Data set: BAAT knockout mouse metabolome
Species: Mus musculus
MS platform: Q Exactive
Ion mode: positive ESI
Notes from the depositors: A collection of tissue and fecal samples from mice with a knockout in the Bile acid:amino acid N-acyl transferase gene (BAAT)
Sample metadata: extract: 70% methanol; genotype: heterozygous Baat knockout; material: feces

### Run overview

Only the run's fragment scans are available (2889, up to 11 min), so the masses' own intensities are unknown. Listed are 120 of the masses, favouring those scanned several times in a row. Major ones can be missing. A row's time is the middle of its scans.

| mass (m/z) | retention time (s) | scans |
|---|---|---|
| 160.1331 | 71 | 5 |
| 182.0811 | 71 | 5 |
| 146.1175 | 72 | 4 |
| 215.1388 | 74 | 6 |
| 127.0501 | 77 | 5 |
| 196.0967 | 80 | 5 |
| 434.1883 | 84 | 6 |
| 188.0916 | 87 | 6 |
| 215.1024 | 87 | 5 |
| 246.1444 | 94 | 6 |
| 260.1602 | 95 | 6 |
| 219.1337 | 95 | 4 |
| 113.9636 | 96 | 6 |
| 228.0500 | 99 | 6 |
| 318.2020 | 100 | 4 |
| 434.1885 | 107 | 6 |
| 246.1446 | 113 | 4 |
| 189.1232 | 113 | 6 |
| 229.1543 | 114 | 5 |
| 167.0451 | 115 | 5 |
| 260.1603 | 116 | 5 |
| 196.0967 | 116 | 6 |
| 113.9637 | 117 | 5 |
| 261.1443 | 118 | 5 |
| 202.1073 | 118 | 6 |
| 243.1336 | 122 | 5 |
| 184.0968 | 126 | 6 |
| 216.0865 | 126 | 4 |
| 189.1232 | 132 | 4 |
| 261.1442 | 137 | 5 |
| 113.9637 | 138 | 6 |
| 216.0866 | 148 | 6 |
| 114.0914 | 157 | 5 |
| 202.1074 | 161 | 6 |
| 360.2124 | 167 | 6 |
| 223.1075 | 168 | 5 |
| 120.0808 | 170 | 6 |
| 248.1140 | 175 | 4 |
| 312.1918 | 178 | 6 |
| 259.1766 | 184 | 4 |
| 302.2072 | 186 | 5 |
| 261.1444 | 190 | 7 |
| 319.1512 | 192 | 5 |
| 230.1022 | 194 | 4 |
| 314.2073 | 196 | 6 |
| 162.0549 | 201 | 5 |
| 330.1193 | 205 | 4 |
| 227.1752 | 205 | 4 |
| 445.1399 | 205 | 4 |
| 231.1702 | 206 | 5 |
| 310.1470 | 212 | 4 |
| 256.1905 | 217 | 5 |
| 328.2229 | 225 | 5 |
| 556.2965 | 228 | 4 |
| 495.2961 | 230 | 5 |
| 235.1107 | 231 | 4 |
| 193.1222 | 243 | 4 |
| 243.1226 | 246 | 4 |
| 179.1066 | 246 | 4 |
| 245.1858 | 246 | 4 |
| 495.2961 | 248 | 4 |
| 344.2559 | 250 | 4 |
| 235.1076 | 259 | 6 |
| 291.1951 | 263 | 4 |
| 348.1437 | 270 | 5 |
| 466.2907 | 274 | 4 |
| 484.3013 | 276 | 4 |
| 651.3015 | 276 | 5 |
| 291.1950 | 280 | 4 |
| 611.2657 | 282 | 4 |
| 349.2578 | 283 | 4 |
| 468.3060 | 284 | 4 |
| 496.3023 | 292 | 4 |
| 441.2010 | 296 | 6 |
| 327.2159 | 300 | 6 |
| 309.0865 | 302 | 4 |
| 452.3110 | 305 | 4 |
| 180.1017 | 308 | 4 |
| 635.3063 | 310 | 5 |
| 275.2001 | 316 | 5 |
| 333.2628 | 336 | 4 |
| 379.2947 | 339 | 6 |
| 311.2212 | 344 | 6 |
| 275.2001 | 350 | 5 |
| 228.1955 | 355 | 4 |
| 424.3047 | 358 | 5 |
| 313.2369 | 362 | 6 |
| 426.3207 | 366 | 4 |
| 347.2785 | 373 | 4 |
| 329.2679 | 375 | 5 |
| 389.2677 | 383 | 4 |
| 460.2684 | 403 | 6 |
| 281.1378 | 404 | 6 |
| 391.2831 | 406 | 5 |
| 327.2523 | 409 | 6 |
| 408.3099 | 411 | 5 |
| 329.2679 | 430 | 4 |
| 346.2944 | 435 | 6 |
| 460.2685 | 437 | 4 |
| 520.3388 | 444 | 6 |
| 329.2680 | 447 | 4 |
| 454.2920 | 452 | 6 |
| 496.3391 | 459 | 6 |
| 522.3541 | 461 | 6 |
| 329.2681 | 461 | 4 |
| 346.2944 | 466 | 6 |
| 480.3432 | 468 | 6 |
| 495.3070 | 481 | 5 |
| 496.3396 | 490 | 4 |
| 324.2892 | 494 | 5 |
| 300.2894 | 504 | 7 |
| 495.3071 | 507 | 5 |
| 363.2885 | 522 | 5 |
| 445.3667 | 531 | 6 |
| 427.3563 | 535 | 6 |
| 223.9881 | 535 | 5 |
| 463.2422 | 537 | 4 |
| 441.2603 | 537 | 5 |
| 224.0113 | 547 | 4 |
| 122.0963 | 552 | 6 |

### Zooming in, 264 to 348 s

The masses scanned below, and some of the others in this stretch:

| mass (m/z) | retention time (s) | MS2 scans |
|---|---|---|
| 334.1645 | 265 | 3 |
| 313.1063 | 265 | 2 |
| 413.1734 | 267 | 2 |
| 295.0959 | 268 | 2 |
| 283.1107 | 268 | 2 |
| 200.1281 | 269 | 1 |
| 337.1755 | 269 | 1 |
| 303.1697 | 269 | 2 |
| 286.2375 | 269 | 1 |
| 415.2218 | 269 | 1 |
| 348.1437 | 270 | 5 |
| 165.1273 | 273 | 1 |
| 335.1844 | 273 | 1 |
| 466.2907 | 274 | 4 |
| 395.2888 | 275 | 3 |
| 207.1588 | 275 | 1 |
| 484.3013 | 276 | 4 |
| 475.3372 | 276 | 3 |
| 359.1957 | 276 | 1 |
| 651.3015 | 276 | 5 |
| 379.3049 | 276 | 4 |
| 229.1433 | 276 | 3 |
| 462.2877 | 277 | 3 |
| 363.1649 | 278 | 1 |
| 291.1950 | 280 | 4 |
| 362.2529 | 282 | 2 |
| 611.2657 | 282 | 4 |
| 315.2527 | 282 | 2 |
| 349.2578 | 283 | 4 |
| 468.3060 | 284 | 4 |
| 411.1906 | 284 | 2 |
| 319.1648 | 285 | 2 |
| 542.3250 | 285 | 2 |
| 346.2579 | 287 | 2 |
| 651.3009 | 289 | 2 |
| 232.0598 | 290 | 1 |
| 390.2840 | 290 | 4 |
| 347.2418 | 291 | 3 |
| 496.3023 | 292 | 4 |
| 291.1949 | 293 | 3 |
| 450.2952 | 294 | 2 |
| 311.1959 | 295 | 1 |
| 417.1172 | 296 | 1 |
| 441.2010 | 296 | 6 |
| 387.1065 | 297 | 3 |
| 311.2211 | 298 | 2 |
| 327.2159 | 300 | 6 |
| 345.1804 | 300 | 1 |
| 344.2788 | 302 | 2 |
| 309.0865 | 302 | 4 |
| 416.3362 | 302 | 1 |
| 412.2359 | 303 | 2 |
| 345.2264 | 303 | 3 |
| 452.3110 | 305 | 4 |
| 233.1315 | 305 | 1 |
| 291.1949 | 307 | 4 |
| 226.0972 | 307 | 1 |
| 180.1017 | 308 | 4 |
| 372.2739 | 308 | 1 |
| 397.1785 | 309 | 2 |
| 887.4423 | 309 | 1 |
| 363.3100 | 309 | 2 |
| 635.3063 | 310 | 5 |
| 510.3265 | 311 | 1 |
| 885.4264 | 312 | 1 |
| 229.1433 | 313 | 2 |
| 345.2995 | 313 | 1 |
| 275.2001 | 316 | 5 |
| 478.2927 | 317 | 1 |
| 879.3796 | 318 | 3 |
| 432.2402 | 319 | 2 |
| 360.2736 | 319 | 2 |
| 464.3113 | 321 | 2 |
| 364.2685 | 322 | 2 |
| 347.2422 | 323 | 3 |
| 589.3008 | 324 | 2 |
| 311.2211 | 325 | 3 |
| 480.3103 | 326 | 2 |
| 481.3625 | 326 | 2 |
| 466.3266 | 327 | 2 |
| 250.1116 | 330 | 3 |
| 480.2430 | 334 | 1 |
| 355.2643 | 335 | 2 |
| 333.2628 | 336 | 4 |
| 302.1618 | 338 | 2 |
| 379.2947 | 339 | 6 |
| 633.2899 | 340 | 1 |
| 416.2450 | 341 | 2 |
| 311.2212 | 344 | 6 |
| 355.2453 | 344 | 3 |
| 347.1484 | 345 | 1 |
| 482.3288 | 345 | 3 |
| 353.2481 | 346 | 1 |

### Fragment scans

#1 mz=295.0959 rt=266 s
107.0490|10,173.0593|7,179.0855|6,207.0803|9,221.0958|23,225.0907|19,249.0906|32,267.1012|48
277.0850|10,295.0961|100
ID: Ion formula C18H15O4+; adduct and structure open. Estimated probability 1.00.
Peaks: 107.0490: C7H7O+; 173.0593: C11H9O2+; 179.0855: C14H11+; 207.0803: C15H11O+; 221.0958: C16H13O+; 225.0907: C15H13O2+; 249.0906: C17H13O2+; 267.1012: C17H15O3+; 277.0850: C18H13O3+; 295.0961: precursor

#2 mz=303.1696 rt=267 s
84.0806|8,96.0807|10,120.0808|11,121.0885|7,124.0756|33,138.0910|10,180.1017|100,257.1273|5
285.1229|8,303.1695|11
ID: Best ion formula, uncertain: C17H23N2O3+. Estimated probability 0.75.
Peaks: 84.0806: C5H10N+; 96.0807: C6H10N+; 120.0808: C8H10N+; 124.0756: C7H10NO+; 138.0910: C8H12NO+; 180.1017: C10H14NO2+; 257.1273: C15H17N2O2+; 303.1695: precursor

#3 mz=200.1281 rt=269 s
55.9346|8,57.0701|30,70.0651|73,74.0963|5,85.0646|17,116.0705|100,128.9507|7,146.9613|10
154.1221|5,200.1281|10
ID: C10H18NO3+; most likely C10H17NO3 as [M+H]+. No structure assigned. Estimated probability 0.98.
Chance of each structure for C10H17NO3 [M+H]+: 1-(3-methylbutanoyl)pyrrolidine-2-carboxylic acid, CC(C)CC(=O)N1CCCC1C(=O)O 23%; 1-(2-methylbutanoyl)pyrrolidine-2-carboxylic acid, CCC(C)C(=O)N1CCCC1C(=O)O 5%; 1-pentanoylpyrrolidine-2-carboxylic acid, CCCCC(=O)N1CCCC1C(=O)O (in silico) 3%; none of these 69%
Peaks: 57.0701: C4H9+; 70.0651: C4H8N+; 74.0963: C4H12N+; 85.0646: C5H9O+; 116.0705: C5H10NO2+; 154.1221: C9H16NO+; 200.1281: precursor

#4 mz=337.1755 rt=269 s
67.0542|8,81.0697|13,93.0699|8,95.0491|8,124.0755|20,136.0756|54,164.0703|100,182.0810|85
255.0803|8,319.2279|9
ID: Ion formula C17H25N2O5+; adduct and structure open. This ion alone may not settle the call. Estimated probability 0.91.
Peaks: 67.0542: C5H7+; 81.0697: C6H9+; 93.0699: C7H9+; 95.0491: C6H7O+; 124.0755: C7H10NO+; 136.0756: C8H10NO+; 164.0703: C9H10NO2+; 182.0810: C9H12NO3+

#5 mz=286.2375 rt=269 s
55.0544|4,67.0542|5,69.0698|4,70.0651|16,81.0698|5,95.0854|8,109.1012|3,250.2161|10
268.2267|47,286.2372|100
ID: C16H32NO3+; most likely C16H31NO3 as [M+H]+. No structure assigned. Estimated probability 0.96.
Chance of each structure for C16H31NO3 [M+H]+: CC1NC(CCCCCCCCCC(=O)O)CCC1O (in silico) 19%; none of these 81%
Peaks: 55.0544: C4H7+; 67.0542: C5H7+; 69.0698: C5H9+; 70.0651: C4H8N+; 81.0698: C6H9+; 95.0854: C7H11+; 109.1012: C8H13+; 250.2161: C16H28NO+; 268.2267: C16H30NO2+; 286.2372: precursor

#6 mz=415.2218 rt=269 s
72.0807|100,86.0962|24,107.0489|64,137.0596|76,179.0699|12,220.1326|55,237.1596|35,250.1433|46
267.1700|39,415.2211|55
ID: C23H31N2O5+; most likely C23H30N2O5 as [M+H]+. No structure assigned. Estimated probability 0.97.
Chance of each structure for C23H30N2O5 [M+H]+: COc1cc(CCC(=O)NCCCCNC(=O)CCc2ccc(O)cc2)ccc1O (in silico) 21%; none of these 79%
Peaks: 72.0807: C4H10N+; 86.0962: C5H12N+; 107.0489: C7H7O+; 137.0596: C8H9O2+; 179.0699: C10H11O3+; 220.1326: C13H18NO2+; 237.1596: C13H21N2O2+; 250.1433: C14H20NO3+; 267.1700: C14H23N2O3+; 415.2211: precursor

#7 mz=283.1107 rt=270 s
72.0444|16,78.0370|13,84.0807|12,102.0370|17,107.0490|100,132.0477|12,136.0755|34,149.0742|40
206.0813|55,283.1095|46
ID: C13H19N2O3S+; most likely C13H18N2O3S as [M+H]+. No structure assigned. Estimated probability 0.96.
Chance of each structure for C13H18N2O3S [M+H]+: O=C(CCN=C(O)Cc1ccc(O)cc1)NCCS (in silico) 12%; none of these 88%
Peaks: 72.0444: C3H6NO+; 78.0370: C2H8NS+; 84.0807: C5H10N+; 102.0370: C4H8NS+; 107.0490: C7H7O+; 132.0477: C5H10NOS+; 136.0755: C8H10NO+; 149.0742: C5H13N2OS+; 206.0813: C11H12NO3+; 283.1095: precursor

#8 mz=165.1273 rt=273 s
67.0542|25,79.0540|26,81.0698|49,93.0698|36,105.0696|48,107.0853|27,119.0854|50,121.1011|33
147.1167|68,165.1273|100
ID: Formula only (level 4): ion C11H17O+; adduct uncertain.
Peaks: 67.0542: C5H7+; 79.0540: C6H7+; 81.0698: C6H9+; 93.0698: C7H9+; 105.0696: C8H9+; 107.0853: C8H11+; 119.0854: C9H11+; 121.1011: C9H13+; 147.1167: C11H15+; 165.1273: precursor

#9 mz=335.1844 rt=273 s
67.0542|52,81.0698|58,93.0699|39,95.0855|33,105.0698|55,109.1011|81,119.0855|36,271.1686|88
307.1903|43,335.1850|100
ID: Ion formula C19H27O5+; adduct and structure open. Estimated probability 0.99.
Peaks: 67.0542: C5H7+; 81.0698: C6H9+; 93.0699: C7H9+; 95.0855: C7H11+; 105.0698: C8H9+; 109.1011: C8H13+; 119.0855: C9H11+; 271.1686: C18H23O2+; 307.1903: C18H27O4+; 335.1850: precursor

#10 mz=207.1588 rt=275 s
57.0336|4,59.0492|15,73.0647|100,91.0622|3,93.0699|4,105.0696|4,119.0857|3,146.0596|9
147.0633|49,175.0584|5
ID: C10H23O4+; most likely C10H22O4 as [M+H]+. No structure assigned. Estimated probability 0.96.
Chance of each structure for C10H22O4 [M+H]+: COCC(C)OCC(C)OCC(C)O 41%; 2-[2-(2-methoxypropoxy)propoxy]propan-1-ol, COC(C)COC(C)COC(C)CO 8%; 3-[3-(3-methoxypropoxy)propoxy]propan-1-ol, COCCCOCCCOCCCO 5%; none of these 46%
Peaks: 57.0336: C3H5O+; 59.0492: C3H7O+; 73.0647: C4H9O+; 93.0699: C7H9+

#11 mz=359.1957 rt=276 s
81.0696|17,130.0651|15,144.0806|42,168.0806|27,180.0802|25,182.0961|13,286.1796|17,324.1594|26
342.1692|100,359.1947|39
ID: C20H27N2O4+; most likely C20H26N2O4 as [M+H]+. No structure assigned. Estimated probability 0.86.
Chance of each structure for C20H26N2O4 [M+H]+: O=C(O)CCCCCCCC1NC(C(=O)O)Cc2c1[nH]c1ccccc21 (in silico) 19%; none of these 81%
Peaks: 81.0696: C6H9+; 130.0651: C9H8N+; 144.0806: C10H10N+; 168.0806: C12H10N+; 180.0802: C13H10N+; 182.0961: C13H12N+; 286.1796: C18H24NO2+; 324.1594: C20H22NO3+; 342.1692: C20H24NO4+; 359.1947: precursor

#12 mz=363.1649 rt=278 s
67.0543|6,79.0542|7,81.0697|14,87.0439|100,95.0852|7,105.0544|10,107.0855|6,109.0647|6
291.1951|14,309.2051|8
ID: Best ion formula, uncertain: C16H27O9+. This ion alone may not settle the call. Estimated probability 0.80.
Peaks: 67.0543: C5H7+; 79.0542: C6H7+; 81.0697: C6H9+; 87.0439: C4H7O2+; 95.0852: C7H11+; 105.0544: C4H9O3+; 107.0855: C8H11+; 109.0647: C7H9O+

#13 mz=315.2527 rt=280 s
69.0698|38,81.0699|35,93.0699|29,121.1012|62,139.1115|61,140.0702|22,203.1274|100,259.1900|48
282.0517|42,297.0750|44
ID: [M+H]+ of C18H34O4; best candidate, uncertain: Dibutyl sebacate, CCCCOC(=O)CCCCCCCCC(=O)OCCCC. Estimated probability 0.65.
Chance of each structure for C18H34O4 [M+H]+: Dibutyl sebacate, CCCCOC(=O)CCCCCCCCC(=O)OCCCC 65%; 1-O-butyl 10-O-(2-methylpropyl) decanedioate, CCCCOC(=O)CCCCCCCCC(=O)OCC(C)C 4%; none of these 31%
Peaks: 69.0698: C5H9+; 81.0699: C6H9+; 93.0699: C7H9+; 121.1012: C9H13+; 139.1115: C9H15O+; 203.1274: C10H19O4+; 259.1900: C14H27O4+

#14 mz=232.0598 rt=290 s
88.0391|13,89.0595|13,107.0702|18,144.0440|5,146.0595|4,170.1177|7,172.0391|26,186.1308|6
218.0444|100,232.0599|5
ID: C12H10NO4+; most likely C12H9NO4 as [M+H]+. No structure assigned. Estimated probability 0.82.
Chance of each structure for C12H9NO4 [M+H]+: 2-methoxycarbonylquinoline-4-carboxylic acid, COC(=O)c1cc(C(=O)O)c2ccccc2n1 38%; 8-methoxycarbonylquinoline-4-carboxylic acid, COC(=O)c1cccc2c(C(=O)O)ccnc12 7%; methyl 4,5-dioxo-1-phenylpyrrole-3-carboxylate, COC(=O)C1=CN(c2ccccc2)C(=O)C1=O 3%; none of these 52%
Peaks: 144.0440: C9H6NO+; 146.0595: C9H8NO+; 172.0391: C10H6NO2+; 218.0444: C11H8NO4+; 232.0599: precursor

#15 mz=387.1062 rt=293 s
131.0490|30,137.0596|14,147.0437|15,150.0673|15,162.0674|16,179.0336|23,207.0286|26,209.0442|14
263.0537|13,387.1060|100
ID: Tentative: Cleomiscosin A (C20H18O8, [M+H]+), COc1cc(C2Oc3c(OC)cc4ccc(=O)oc4c3OC2CO)ccc1O, or a close isomer.
Peaks: 131.0490: C9H7O+; 137.0596: C8H9O2+; 147.0437: C9H7O2+; 150.0673: C9H10O2+•; 162.0674: C10H10O2+•; 179.0336: C9H7O4+; 207.0286: C10H7O5+; 209.0442: C10H9O5+; 263.0537: C13H11O6+; 387.1060: precursor

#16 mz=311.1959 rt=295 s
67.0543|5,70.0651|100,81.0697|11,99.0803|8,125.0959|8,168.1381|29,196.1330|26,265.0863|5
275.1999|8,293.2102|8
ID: C16H27N2O4+; most likely C16H26N2O4 as [M+H]+. No structure assigned. Estimated probability 0.98.
Chance of each structure for C16H26N2O4 [M+H]+: CCCCCC(=O)N1CCCC1C(=O)N1CCCC1C(=O)O (in silico) 16%; none of these 84%
Peaks: 67.0543: C5H7+; 70.0651: C4H8N+; 81.0697: C6H9+; 99.0803: C6H11O+; 125.0959: C8H13O+; 168.1381: C10H18NO+; 196.1330: C11H18NO2+

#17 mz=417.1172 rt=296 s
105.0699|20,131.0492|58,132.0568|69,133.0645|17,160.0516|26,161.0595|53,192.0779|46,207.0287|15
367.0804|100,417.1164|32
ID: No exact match. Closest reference: Cleomiscosin A, COc1cc(C2Oc3c(OC)cc4ccc(=O)oc4c3OC2CO)ccc1O ([M+H]+ 387.1074), shifted by +30.0106 (+CH2O). That gives C21H20O9 ([M+H]+). The scaffold is a hypothesis.
Peaks: 105.0699: C8H9+; 131.0492: C9H7O+; 132.0568: C9H8O+•; 133.0645: C9H9O+; 160.0516: C10H8O2+•; 161.0595: C10H9O2+; 192.0779: C11H12O3+•; 207.0287: C10H7O5+; 367.0804: C20H15O7+; 417.1164: precursor

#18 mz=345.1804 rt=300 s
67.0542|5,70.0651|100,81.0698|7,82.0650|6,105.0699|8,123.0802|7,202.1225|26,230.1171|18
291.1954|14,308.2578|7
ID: C19H25N2O4+; most likely C19H24N2O4 as [M+H]+. No structure assigned. Estimated probability 0.90.
Chance of each structure for C19H24N2O4 [M+H]+: O=C(O)C1CCCN1C(=O)C1CCCN1C(=O)CCc1ccccc1 (in silico) 15%; none of these 85%
Peaks: 67.0542: C5H7+; 70.0651: C4H8N+; 81.0698: C6H9+; 82.0650: C5H8N+; 105.0699: C8H9+; 123.0802: C8H11O+; 202.1225: C13H16NO+; 230.1171: C14H16NO2+

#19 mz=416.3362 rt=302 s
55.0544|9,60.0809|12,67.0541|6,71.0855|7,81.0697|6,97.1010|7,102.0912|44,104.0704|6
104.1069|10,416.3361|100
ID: Best ion formula, uncertain: C23H46NO5+. Estimated probability 0.85.
Peaks: 55.0544: C4H7+; 60.0809: C3H10N+; 67.0541: C5H7+; 71.0855: C5H11+; 81.0697: C6H9+; 97.1010: C7H13+; 102.0912: C5H12NO+; 104.0704: C4H10NO2+; 104.1069: C5H14NO+; 416.3361: precursor

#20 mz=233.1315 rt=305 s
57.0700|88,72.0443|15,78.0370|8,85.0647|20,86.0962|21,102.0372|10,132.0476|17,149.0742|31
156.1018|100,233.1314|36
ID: Ion formula C10H21N2O2S+; adduct and structure open. Estimated probability 1.00.
Peaks: 57.0700: C4H9+; 72.0443: C3H6NO+; 78.0370: C2H8NS+; 85.0647: C5H9O+; 86.0962: C5H12N+; 102.0372: C4H8NS+; 132.0476: C5H10NOS+; 149.0742: C5H13N2OS+; 156.1018: C8H14NO2+; 233.1314: precursor

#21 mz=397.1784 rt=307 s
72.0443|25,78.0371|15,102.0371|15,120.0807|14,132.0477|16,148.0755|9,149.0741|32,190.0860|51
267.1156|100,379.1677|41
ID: C19H29N2O5S+; most likely C19H28N2O5S as [M+H]+. No structure assigned. Estimated probability 1.00.
Chance of each structure for C19H28N2O5S [M+H]+: CC(C)(CO)C(O)C(=O)NCCC(=O)NCCSC(=O)Cc1ccccc1 (in silico) 24%; none of these 76%
Peaks: 72.0443: C3H6NO+; 78.0371: C2H8NS+; 102.0371: C4H8NS+; 120.0807: C8H10N+; 132.0477: C5H10NOS+; 148.0755: C9H10NO+; 149.0741: C5H13N2OS+; 190.0860: C11H12NO2+; 267.1156: C13H19N2O2S+; 379.1677: C19H27N2O4S+

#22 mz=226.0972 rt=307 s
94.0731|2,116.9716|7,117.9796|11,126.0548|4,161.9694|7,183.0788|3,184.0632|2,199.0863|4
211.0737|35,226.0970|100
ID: Best ion formula, uncertain: C13H12N3O+. Estimated probability 0.61.
Peaks: 199.0863: C12H11N2O+; 211.0737: C12H9N3O+•; 226.0970: precursor

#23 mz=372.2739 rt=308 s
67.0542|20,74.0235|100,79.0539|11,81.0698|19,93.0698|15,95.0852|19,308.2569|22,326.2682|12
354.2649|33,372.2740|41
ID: C20H38NO5+; most likely C20H37NO5 as [M+H]+. No structure assigned. Estimated probability 0.93.
Peaks: 67.0542: C5H7+; 74.0235: C2H4NO2+; 79.0539: C6H7+; 81.0698: C6H9+; 93.0698: C7H9+; 95.0852: C7H11+; 308.2569: C19H34NO2+; 326.2682: C19H36NO3+; 354.2649: C20H36NO4+; 372.2740: precursor

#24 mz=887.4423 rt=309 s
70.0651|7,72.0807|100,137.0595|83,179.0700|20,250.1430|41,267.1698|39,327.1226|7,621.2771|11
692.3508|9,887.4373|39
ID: Fragments with one fitting formula: 72.0807 C4H10N+, 70.0651 C4H8N+. Formula: undetermined. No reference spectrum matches.

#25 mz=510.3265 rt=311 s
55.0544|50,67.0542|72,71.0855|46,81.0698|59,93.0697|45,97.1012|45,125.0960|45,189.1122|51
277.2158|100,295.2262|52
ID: C24H48NO10+; most likely C24H44O10 as [M+NH4]+. No structure assigned. Estimated probability 0.88.
Peaks: 55.0544: C4H7+; 67.0542: C5H7+; 71.0855: C5H11+; 81.0698: C6H9+; 93.0697: C7H9+; 97.1012: C7H13+; 125.0960: C8H13O+; 189.1122: C9H17O4+; 277.2158: C18H29O2+

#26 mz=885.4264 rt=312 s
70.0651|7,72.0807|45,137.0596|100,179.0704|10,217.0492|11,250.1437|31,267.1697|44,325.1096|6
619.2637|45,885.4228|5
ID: Fragments with one fitting formula: 72.0807 C4H10N+, 70.0651 C4H8N+. Formula: undetermined. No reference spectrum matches.

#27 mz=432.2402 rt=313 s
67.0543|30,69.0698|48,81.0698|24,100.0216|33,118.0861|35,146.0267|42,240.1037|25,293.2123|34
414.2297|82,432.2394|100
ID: Best ion formula, uncertain: C21H38NO6S+. A better scan would help confirm this. Estimated probability 0.72.
Peaks: 67.0543: C5H7+; 69.0698: C5H9+; 81.0698: C6H9+; 100.0216: C4H6NS+; 118.0861: C5H12NO2+; 146.0267: C5H8NO2S+; 414.2297: C21H36NO5S+; 432.2394: precursor

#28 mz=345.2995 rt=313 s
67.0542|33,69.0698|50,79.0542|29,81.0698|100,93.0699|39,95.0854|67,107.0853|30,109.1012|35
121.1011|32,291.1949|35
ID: Fragments with one fitting formula: 121.1011 C9H13+, 109.1012 C8H13+, 107.0853 C8H11+, 95.0854 C7H11+, 93.0699 C7H9+, 81.0698 C6H9+, 79.0542 C6H7+, 69.0698 C5H9+, 67.0542 C5H7+. Formula: undetermined. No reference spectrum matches.

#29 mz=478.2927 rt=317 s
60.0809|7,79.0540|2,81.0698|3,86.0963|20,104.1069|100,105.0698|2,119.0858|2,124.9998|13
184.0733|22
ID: C23H45NO7P+; most likely C23H44NO7P as [M+H]+. No structure assigned. Estimated probability 0.85.
Peaks: 60.0809: C3H10N+; 86.0963: C5H12N+; 104.1069: C5H14NO+; 124.9998: C2H6O4P+; 184.0733: C5H15NO4P+

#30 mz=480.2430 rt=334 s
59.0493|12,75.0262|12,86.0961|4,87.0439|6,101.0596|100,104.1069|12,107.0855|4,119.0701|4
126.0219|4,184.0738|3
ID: Fragments with one fitting formula: 104.1069 C5H14NO+, 101.0596 C5H9O2+, 87.0439 C4H7O2+, 59.0493 C3H7O+. Formula: undetermined. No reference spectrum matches.

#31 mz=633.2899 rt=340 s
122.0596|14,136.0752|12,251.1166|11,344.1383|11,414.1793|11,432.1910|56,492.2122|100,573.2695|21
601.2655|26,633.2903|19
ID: C34H41N4O8+; most likely C34H40N4O8 as [M+H]+. No structure assigned. Estimated probability 0.78.
Chance of each structure for C34H40N4O8 [M+H]+: C=CC1=C(C)C(CC2=NC(=C3c4[nH]c(CC5NC(=O)C(C)=C5CCO)c(C)c4C(=O)C3C(=O)OC)C(CCC(=O)O)C2C)NC1=O (in silico) 15%; COC(=O)C1C(=O)c2c([nH]c(Cc3[nH]c(C=O)c(C)c3CCO)c2C)C1=C1N=C(CC2NC(=O)C(C)=C2C)C(C)C1CCC(=O)O (in silico) 3%; none of these 82%
Peaks: 122.0596: C7H8NO+; 136.0752: C8H10NO+; 251.1166: C16H15N2O+; 344.1383: C21H18N3O2+; 414.1793: C25H24N3O3+; 432.1910: C25H26N3O4+; 492.2122: C27H30N3O6+; 573.2695: C32H37N4O6+; 601.2655: C33H37N4O7+; 633.2903: precursor

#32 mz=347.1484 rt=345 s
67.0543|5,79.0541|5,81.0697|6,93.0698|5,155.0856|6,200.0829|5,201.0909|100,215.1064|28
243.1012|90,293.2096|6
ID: Ion formula C19H23O6+; adduct and structure open. Estimated probability 1.00.
Peaks: 67.0543: C5H7+; 79.0541: C6H7+; 81.0697: C6H9+; 93.0698: C7H9+; 155.0856: C12H11+; 201.0909: C13H13O2+; 215.1064: C14H15O2+; 243.1012: C15H15O3+

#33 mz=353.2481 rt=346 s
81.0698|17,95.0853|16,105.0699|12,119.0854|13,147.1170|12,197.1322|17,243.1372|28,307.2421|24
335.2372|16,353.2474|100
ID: Best ion formula, uncertain: C24H33O2+. May be an in-source fragment. Estimated probability 0.81.
Peaks: 81.0698: C6H9+; 95.0853: C7H11+; 105.0699: C8H9+; 119.0854: C9H11+; 147.1170: C11H15+; 197.1322: C15H17+; 243.1372: C16H19O2+; 307.2421: C23H31+; 335.2372: C24H31O+; 353.2474: precursor

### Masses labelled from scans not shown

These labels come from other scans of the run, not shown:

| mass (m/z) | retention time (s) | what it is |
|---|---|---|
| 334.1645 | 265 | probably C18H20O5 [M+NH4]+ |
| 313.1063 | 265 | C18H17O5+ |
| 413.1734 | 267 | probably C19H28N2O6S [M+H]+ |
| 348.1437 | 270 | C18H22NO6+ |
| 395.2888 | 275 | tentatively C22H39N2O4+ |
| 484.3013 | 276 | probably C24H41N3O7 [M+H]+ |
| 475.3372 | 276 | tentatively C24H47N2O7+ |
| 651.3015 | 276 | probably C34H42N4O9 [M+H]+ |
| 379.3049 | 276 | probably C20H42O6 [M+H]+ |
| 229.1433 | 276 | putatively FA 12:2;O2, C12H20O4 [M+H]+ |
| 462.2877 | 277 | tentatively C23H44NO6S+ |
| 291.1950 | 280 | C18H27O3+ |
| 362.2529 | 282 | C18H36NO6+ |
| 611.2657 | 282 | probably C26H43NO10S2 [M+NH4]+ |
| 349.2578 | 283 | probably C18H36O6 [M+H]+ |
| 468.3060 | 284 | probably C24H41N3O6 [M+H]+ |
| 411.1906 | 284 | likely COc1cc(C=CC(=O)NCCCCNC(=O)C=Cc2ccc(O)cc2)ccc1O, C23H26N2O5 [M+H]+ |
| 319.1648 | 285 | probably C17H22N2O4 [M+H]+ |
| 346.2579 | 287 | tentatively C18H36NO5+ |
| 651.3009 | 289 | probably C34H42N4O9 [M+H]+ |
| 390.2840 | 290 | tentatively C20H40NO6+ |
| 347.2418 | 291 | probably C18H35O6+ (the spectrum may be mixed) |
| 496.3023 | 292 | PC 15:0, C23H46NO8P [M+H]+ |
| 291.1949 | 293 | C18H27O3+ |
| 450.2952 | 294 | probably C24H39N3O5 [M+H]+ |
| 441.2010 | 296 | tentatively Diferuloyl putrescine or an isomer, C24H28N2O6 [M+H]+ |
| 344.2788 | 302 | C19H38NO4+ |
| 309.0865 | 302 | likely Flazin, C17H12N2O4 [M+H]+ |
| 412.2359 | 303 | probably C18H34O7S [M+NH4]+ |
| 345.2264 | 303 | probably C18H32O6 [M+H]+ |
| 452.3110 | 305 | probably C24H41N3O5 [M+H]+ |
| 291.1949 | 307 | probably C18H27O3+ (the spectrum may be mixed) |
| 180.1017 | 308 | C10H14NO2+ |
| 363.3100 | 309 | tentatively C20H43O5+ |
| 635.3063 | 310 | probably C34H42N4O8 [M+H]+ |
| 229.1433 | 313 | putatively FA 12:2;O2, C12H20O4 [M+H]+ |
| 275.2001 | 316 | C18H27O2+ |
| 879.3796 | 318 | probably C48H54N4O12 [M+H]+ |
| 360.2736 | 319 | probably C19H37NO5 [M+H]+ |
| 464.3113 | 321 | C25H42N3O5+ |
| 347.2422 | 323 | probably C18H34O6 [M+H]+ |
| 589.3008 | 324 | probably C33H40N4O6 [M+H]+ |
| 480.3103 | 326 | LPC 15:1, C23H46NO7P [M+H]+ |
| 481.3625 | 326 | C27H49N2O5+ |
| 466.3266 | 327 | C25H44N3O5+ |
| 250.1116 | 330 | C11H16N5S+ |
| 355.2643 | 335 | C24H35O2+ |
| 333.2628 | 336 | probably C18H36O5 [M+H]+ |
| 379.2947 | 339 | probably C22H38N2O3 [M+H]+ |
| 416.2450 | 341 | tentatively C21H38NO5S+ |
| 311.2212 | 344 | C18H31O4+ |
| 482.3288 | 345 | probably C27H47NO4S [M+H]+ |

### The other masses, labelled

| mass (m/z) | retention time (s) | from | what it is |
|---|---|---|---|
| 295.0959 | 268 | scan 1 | C18H15O4+ |
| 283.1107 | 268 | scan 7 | probably C13H18N2O3S [M+H]+ |
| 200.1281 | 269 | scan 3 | probably C10H17NO3 [M+H]+ |
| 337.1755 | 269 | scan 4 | probably C17H25N2O5+ |
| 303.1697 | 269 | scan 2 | tentatively C17H23N2O3+ |
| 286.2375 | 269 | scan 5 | probably C16H31NO3 [M+H]+ |
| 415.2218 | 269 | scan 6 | probably C23H30N2O5 [M+H]+ |
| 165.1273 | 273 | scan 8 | C11H17O+ |
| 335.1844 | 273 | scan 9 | C19H27O5+ |
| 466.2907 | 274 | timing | probably [M+H-H2O]+ of the molecule that gives 484.3013 (C24H41N3O7) |
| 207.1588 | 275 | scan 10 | probably C10H22O4 [M+H]+ |
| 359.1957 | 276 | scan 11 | probably C20H26N2O4 [M+H]+ |
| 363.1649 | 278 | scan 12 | tentatively C16H27O9+ |
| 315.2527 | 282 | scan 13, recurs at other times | tentatively Dibutyl sebacate, C18H34O4 [M+H]+, usually a lab contaminant (perhaps background, or a peak's tail) |
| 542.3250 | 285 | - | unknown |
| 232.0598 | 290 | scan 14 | probably C12H9NO4 [M+H]+ |
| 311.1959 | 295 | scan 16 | probably C16H26N2O4 [M+H]+ |
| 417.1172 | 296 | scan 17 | probably C21H20O9 [M+H]+ |
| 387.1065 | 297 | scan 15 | tentatively Cleomiscosin A or an isomer, C20H18O8 [M+H]+ |
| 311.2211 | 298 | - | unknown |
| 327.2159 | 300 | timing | probably [M+H-H2O]+ of the molecule that gives 345.2264 (C18H32O6) |
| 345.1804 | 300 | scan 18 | probably C19H24N2O4 [M+H]+ |
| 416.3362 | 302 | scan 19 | tentatively C23H46NO5+ |
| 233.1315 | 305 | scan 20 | C10H21N2O2S+ |
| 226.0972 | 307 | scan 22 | tentatively C13H12N3O+ |
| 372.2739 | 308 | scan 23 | probably C20H37NO5 [M+H]+ |
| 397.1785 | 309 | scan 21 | probably C19H28N2O5S [M+H]+ |
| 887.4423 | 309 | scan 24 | unknown |
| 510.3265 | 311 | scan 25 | probably C24H44O10 [M+NH4]+ |
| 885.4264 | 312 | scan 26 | unknown |
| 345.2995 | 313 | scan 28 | unknown |
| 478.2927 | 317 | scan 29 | probably C23H44NO7P [M+H]+ |
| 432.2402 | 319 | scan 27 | tentatively C21H38NO6S+ |
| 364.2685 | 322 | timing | probably [M+NH4]+ of the molecule that gives 347.2422 (C18H34O6) |
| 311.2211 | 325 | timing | probably [M+H-2H2O]+ of the molecule that gives 347.2422 (C18H34O6) |
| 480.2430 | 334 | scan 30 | unknown |
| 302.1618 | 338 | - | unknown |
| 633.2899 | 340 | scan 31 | probably C34H40N4O8 [M+H]+ |
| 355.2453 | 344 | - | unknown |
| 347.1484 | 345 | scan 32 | C19H23O6+ |
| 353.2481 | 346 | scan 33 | tentatively C24H33O2+ |

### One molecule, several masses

- At 276 s, 2 masses probably come from one molecule, C24H41N3O7: 484.3013 [M+H]+ and 466.2907 [M+H-H2O]+.
- At 303 s, 2 masses probably come from one molecule, C18H32O6: 345.2264 [M+H]+ and 327.2159 [M+H-H2O]+.
- At 323 s, 3 masses probably come from one molecule, C18H34O6: 347.2422 [M+H]+, 364.2685 [M+NH4]+ and 311.2211 [M+H-2H2O]+.